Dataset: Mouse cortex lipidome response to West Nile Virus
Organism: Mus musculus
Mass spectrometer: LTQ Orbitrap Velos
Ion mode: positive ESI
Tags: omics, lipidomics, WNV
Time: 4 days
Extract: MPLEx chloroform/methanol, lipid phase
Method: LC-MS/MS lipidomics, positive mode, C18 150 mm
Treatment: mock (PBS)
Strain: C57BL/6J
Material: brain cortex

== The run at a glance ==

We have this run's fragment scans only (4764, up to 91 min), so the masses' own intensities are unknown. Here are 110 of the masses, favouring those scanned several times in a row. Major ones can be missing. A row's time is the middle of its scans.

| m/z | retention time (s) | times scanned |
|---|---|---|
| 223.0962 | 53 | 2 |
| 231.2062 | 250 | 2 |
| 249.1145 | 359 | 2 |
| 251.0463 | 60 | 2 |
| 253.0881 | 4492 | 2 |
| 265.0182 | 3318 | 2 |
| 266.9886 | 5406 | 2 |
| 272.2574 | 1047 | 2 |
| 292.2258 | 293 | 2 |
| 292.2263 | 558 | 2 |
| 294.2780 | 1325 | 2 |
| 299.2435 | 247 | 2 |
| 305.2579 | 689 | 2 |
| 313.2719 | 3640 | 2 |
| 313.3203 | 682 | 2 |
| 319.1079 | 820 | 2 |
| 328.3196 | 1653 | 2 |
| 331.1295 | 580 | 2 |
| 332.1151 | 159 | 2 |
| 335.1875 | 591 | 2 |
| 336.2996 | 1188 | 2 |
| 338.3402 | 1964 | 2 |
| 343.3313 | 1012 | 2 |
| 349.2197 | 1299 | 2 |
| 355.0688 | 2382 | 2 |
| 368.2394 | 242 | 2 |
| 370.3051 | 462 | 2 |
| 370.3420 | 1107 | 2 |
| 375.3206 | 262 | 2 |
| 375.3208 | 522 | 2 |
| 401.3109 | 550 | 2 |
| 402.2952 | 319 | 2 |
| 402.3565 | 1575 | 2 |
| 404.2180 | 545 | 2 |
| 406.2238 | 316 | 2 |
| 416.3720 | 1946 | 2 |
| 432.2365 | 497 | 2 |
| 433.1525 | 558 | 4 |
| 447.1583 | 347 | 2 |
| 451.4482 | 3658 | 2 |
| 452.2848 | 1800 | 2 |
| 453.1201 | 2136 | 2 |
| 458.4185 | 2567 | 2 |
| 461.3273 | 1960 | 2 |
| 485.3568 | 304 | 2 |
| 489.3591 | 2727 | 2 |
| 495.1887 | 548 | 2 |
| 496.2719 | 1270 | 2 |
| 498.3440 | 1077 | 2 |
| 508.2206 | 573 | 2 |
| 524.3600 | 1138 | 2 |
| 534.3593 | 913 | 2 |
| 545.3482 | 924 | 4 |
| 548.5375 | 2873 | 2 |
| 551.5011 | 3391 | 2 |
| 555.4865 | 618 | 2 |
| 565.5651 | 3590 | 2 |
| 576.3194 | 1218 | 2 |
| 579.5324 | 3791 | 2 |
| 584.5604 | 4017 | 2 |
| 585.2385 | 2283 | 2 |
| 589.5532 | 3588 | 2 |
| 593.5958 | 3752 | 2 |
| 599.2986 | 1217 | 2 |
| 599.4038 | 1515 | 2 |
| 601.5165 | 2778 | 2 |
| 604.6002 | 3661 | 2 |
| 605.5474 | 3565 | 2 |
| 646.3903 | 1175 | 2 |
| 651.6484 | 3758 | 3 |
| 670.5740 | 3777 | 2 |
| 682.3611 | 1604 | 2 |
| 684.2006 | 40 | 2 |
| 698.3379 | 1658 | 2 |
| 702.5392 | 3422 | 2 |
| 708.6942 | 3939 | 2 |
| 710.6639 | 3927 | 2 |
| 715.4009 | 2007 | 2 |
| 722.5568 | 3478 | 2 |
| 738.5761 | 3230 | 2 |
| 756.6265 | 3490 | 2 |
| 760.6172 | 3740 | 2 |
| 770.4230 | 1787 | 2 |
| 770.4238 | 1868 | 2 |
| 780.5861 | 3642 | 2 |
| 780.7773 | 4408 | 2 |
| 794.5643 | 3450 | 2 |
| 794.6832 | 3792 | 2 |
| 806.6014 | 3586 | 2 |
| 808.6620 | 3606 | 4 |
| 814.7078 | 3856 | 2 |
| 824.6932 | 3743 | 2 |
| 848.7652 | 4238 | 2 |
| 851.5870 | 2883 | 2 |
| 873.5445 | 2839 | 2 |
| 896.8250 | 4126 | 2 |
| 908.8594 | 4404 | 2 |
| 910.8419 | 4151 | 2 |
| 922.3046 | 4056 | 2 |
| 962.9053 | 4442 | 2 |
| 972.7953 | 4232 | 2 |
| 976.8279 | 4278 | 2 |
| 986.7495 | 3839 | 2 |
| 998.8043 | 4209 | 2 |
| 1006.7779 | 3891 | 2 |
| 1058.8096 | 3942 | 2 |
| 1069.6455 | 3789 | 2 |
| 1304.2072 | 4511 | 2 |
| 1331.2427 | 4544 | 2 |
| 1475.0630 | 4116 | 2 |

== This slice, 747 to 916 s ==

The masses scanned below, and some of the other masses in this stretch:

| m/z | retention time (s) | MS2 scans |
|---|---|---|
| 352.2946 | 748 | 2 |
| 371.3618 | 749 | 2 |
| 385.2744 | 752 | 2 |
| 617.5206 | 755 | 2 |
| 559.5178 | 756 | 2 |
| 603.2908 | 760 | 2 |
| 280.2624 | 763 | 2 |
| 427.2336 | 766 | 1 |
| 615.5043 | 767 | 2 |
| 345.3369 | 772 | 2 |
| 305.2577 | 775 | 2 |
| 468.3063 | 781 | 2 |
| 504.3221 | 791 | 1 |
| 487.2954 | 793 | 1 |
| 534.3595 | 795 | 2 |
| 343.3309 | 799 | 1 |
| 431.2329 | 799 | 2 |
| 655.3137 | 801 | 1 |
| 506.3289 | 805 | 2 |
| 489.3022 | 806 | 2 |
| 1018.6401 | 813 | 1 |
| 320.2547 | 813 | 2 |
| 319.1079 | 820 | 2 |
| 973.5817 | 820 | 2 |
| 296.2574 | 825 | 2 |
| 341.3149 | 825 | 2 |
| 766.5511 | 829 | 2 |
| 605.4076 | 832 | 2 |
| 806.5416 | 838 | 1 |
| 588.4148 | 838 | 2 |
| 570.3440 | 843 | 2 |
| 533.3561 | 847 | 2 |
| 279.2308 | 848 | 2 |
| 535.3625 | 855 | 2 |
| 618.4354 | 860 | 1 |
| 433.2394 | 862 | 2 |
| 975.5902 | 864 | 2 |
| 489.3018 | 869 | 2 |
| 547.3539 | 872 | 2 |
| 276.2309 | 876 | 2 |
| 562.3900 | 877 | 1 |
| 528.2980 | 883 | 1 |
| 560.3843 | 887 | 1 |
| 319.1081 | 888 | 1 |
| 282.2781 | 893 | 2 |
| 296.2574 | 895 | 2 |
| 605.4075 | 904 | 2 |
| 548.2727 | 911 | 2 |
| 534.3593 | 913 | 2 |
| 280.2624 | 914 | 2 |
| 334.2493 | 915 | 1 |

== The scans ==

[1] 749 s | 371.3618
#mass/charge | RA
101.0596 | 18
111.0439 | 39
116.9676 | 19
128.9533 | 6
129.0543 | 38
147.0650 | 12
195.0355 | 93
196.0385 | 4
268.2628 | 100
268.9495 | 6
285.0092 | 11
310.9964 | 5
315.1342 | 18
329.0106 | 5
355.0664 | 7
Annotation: Ion formula probably C22H47N2O2+.

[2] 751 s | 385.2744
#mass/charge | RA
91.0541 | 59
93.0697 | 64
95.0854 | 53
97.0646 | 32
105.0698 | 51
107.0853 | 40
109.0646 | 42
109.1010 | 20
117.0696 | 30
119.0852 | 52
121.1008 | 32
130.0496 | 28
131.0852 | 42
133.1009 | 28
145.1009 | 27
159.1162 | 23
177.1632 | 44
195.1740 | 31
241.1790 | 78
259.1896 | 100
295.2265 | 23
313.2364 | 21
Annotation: Fragments with one fitting formula: 159.1162 C12H15+, 145.1009 C11H13+, 133.1009 C10H13+, 131.0852 C10H11+, 130.0496 C5H8NO3+, 121.1008 C9H13+, 119.0852 C9H11+, 117.0696 C9H9+, 109.1010 C8H13+, 109.0646 C7H9O+, 107.0853 C8H11+, 105.0698 C8H9+, 97.0646 C6H9O+, 95.0854 C7H11+, 93.0697 C7H9+, 91.0541 C7H7+.

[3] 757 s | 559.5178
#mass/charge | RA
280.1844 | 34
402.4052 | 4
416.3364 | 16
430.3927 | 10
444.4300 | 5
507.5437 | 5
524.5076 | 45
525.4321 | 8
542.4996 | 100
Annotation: Ion formula probably C36H67N2O2+. This scan alone may not settle the call. Much of the strong signal is not assigned to this ion.

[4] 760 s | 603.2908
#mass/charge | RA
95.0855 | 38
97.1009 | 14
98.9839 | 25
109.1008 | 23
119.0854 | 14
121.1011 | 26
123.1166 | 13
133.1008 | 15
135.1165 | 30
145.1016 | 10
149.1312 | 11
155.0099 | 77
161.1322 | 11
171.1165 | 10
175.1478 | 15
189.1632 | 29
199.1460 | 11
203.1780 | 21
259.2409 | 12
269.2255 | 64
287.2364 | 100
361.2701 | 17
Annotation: Ion formula probably C29H48O11P+. (p = 0.69).
Assigned peaks: 287.2364 = C20H31O+ | 269.2255 = C20H29+ | 259.2409 = C19H31+ | 203.1780 = C15H23+ | 189.1632 = C14H21+ | 175.1478 = C13H19+ | 171.1165 = C13H15+ | 161.1322 = C12H17+ | 155.0099 = C3H8O5P+ | 149.1312 = C11H17+ | 145.1016 = C11H13+ | 135.1165 = C10H15+ | 133.1008 = C10H13+ | 123.1166 = C9H15+ | 121.1011 = C9H13+ | 119.0854 = C9H11+ | 109.1008 = C8H13+ | 98.9839 = H4O4P+ | 97.1009 = C7H13+ | 95.0855 = C7H11+

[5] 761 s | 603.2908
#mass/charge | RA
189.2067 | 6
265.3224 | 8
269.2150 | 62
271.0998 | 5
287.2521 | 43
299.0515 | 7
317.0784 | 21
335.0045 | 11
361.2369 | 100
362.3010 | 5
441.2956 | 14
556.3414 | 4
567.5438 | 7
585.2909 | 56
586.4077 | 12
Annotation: Ion formula probably C34H44NaO8+.

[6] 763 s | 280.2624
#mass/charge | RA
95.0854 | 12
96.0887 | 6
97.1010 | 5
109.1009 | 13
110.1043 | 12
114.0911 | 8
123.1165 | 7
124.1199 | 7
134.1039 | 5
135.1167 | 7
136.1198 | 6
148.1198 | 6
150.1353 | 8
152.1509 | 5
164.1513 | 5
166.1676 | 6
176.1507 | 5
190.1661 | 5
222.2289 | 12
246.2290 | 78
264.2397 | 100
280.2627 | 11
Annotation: Ion formula C18H34NO+; adduct and structure open. This scan alone may not settle the call. Much of the strong signal is not assigned to this ion.

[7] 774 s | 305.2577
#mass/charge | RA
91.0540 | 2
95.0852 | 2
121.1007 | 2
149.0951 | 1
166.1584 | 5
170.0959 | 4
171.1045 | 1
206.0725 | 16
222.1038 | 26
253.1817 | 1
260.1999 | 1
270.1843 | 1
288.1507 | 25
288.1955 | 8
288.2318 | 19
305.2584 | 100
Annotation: Precursor loses NH3 to 288.2318. Fragments with one fitting formula: 166.1584 C11H20N+, 121.1007 C9H13+, 95.0852 C7H11+, 91.0540 C7H7+.

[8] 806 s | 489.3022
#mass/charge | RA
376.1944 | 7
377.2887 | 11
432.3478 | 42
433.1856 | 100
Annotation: Ion formula probably C29H44O4P+. What was isolated is the M+2 isotope of that ion.

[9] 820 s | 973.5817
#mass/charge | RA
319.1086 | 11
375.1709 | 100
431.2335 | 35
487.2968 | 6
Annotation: Ion formula probably C58H87O8P2+. (p = 0.83).
Assigned peaks: 375.1709 = C21H28O4P+ | 319.1086 = C17H20O4P+

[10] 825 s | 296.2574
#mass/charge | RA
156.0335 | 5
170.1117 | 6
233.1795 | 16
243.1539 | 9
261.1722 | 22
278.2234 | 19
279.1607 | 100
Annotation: Ion formula probably C18H34NO2+. Much of the strong signal is not assigned to this ion.

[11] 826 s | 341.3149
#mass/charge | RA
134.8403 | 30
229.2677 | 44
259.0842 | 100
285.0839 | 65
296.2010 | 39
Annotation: Ion formula probably C20H41N2O2+.

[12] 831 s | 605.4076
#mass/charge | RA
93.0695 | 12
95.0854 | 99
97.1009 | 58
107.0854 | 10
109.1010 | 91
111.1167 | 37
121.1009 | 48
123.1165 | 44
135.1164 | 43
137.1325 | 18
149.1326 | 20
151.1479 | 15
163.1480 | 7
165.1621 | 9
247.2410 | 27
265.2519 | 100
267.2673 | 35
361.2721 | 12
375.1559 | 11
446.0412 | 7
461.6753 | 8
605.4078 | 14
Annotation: Fragments with one fitting formula: 163.1480 C12H19+, 151.1479 C11H19+, 149.1326 C11H17+, 137.1325 C10H17+, 135.1164 C10H15+, 123.1165 C9H15+, 121.1009 C9H13+, 111.1167 C8H15+, 109.1010 C8H13+, 107.0854 C8H11+, 97.1009 C7H13+, 95.0854 C7H11+, 93.0695 C7H9+.

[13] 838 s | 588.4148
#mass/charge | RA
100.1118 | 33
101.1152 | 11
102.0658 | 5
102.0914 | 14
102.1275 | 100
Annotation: Fragments with one fitting formula: 102.1275 C6H16N+, 102.0914 C5H12NO+, 100.1118 C6H14N+.

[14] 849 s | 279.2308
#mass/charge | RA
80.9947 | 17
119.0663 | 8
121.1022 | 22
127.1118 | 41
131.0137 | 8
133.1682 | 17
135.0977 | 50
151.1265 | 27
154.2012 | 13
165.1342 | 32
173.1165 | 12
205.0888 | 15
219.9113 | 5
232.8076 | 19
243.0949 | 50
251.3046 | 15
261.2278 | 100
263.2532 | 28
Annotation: Ion formula C18H31O2+; adduct and structure open. This scan alone may not settle the call. Much of the strong signal is not assigned to this ion.

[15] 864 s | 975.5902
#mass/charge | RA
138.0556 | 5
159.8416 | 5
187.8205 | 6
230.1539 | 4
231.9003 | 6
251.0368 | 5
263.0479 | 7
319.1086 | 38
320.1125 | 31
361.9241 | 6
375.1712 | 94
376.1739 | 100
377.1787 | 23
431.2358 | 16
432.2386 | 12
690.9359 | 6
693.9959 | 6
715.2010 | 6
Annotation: Ion formula probably C58H87O8P2+. What was isolated is the M+2 isotope of that ion. (p = 0.72)

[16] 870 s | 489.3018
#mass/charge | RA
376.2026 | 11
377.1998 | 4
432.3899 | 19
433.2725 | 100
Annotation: Ion formula probably C29H44O4P+. What was isolated is the M+2 isotope of that ion.

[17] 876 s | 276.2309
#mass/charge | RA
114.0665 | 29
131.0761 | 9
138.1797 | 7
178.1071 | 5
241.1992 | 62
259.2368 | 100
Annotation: Ion formula C18H30NO+; adduct and structure open. This scan alone may not settle the call. Much of the strong signal is not assigned to this ion.

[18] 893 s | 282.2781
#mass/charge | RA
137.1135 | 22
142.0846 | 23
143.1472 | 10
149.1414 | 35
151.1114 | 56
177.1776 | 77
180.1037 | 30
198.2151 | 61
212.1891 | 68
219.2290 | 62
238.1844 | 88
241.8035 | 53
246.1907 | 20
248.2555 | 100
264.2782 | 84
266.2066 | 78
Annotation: Ion formula probably C18H36NO+. Much of the strong signal is not assigned to this ion.

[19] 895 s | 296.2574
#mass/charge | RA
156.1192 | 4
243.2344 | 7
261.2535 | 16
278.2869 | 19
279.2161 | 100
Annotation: Ion formula probably C18H34NO2+. Much of the strong signal is not assigned to this ion.

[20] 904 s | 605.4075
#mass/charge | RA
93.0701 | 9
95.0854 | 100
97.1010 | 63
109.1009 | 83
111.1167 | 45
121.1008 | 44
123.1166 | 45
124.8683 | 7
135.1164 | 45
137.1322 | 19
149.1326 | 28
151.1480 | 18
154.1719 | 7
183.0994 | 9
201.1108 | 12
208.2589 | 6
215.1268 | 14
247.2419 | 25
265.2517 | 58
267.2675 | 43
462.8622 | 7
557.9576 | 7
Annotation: Fragments with one fitting formula: 151.1480 C11H19+, 149.1326 C11H17+, 137.1322 C10H17+, 135.1164 C10H15+, 123.1166 C9H15+, 121.1008 C9H13+, 111.1167 C8H15+, 109.1009 C8H13+, 97.1010 C7H13+, 95.0854 C7H11+, 93.0701 C7H9+. Tentative formulas, best first: C32H61O8S+, score 0.24.

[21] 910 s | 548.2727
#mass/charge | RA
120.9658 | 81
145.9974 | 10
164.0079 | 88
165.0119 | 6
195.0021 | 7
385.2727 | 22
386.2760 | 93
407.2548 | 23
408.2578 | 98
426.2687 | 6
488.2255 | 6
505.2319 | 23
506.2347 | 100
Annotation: Ion formula C27H44NNaO7P+; adduct and structure open.

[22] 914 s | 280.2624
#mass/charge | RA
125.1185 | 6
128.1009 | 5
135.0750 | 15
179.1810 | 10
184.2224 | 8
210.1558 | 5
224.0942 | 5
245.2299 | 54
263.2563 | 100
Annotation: Ion formula C18H34NO+; adduct and structure open. This scan alone may not settle the call. Much of the strong signal is not assigned to this ion.

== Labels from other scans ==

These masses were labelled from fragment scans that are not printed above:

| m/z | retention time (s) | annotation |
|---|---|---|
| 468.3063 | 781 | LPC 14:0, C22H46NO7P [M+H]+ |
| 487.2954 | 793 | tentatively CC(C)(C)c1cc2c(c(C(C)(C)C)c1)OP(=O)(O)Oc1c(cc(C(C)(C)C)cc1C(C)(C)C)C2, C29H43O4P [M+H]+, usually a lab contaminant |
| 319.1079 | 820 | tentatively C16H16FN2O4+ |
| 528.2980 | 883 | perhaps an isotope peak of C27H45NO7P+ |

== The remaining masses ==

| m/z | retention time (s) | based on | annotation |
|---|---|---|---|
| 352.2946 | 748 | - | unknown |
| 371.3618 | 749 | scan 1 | tentatively C22H47N2O2+ |
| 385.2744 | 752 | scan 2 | unknown |
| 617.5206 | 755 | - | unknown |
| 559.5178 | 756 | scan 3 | tentatively C36H67N2O2+ (the spectrum may be mixed) |
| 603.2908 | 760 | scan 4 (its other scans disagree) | tentatively C29H48O11P+ |
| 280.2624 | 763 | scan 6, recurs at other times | probably C18H34NO+ (the spectrum may be mixed) (perhaps background, or a peak's tail) |
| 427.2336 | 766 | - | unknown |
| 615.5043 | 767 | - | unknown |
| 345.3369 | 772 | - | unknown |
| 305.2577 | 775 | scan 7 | unknown |
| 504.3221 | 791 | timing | probably [M+NH4]+ of the molecule that gives 487.2954 (C29H43O4P), usually a lab contaminant |
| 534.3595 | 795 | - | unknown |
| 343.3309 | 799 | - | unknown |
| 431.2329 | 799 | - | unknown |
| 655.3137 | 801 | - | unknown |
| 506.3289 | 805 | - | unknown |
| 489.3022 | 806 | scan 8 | perhaps an isotope peak of C29H44O4P+ |
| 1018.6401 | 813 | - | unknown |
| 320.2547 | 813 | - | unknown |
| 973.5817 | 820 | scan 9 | tentatively C58H87O8P2+ |
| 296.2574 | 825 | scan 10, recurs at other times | tentatively C18H34NO2+ (the spectrum may be mixed) (perhaps background, or a peak's tail) |
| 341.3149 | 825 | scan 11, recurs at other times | tentatively C20H41N2O2+ (perhaps background, or a peak's tail) |
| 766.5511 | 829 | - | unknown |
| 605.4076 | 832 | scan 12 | unknown |
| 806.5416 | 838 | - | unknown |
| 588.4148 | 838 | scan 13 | unknown |
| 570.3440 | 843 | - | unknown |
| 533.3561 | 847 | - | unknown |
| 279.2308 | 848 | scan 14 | probably C18H31O2+ (the spectrum may be mixed) |
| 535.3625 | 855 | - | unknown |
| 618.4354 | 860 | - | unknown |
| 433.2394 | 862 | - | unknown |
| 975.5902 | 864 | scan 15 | perhaps an isotope peak of C58H87O8P2+ |
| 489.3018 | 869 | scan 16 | perhaps an isotope peak of C29H44O4P+ |
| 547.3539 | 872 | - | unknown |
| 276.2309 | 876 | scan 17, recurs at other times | probably C18H30NO+ (the spectrum may be mixed) (perhaps background, or a peak's tail) |
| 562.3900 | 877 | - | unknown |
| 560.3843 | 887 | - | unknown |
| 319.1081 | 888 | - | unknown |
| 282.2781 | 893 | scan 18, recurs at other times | tentatively C18H36NO+ (the spectrum may be mixed) (perhaps background, or a peak's tail) |
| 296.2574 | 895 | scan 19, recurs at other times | tentatively C18H34NO2+ (the spectrum may be mixed) (perhaps background, or a peak's tail) |
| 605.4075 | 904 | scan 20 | unknown |
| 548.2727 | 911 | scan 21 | probably C27H44NNaO7P+ |
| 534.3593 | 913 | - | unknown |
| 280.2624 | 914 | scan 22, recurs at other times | probably C18H34NO+ (the spectrum may be mixed) (perhaps background, or a peak's tail) |
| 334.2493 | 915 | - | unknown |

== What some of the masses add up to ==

- At 793 s, 2 masses probably come from one molecule, tentatively CC(C)(C)c1cc2c(c(C(C)(C)C)c1)OP(=O)(O)Oc1c(cc(C(C)(C)C)cc1C(C)(C)C)C2 (C29H43O4P), usually a lab contaminant: 487.2954 [M+H]+ and 504.3221 [M+NH4]+.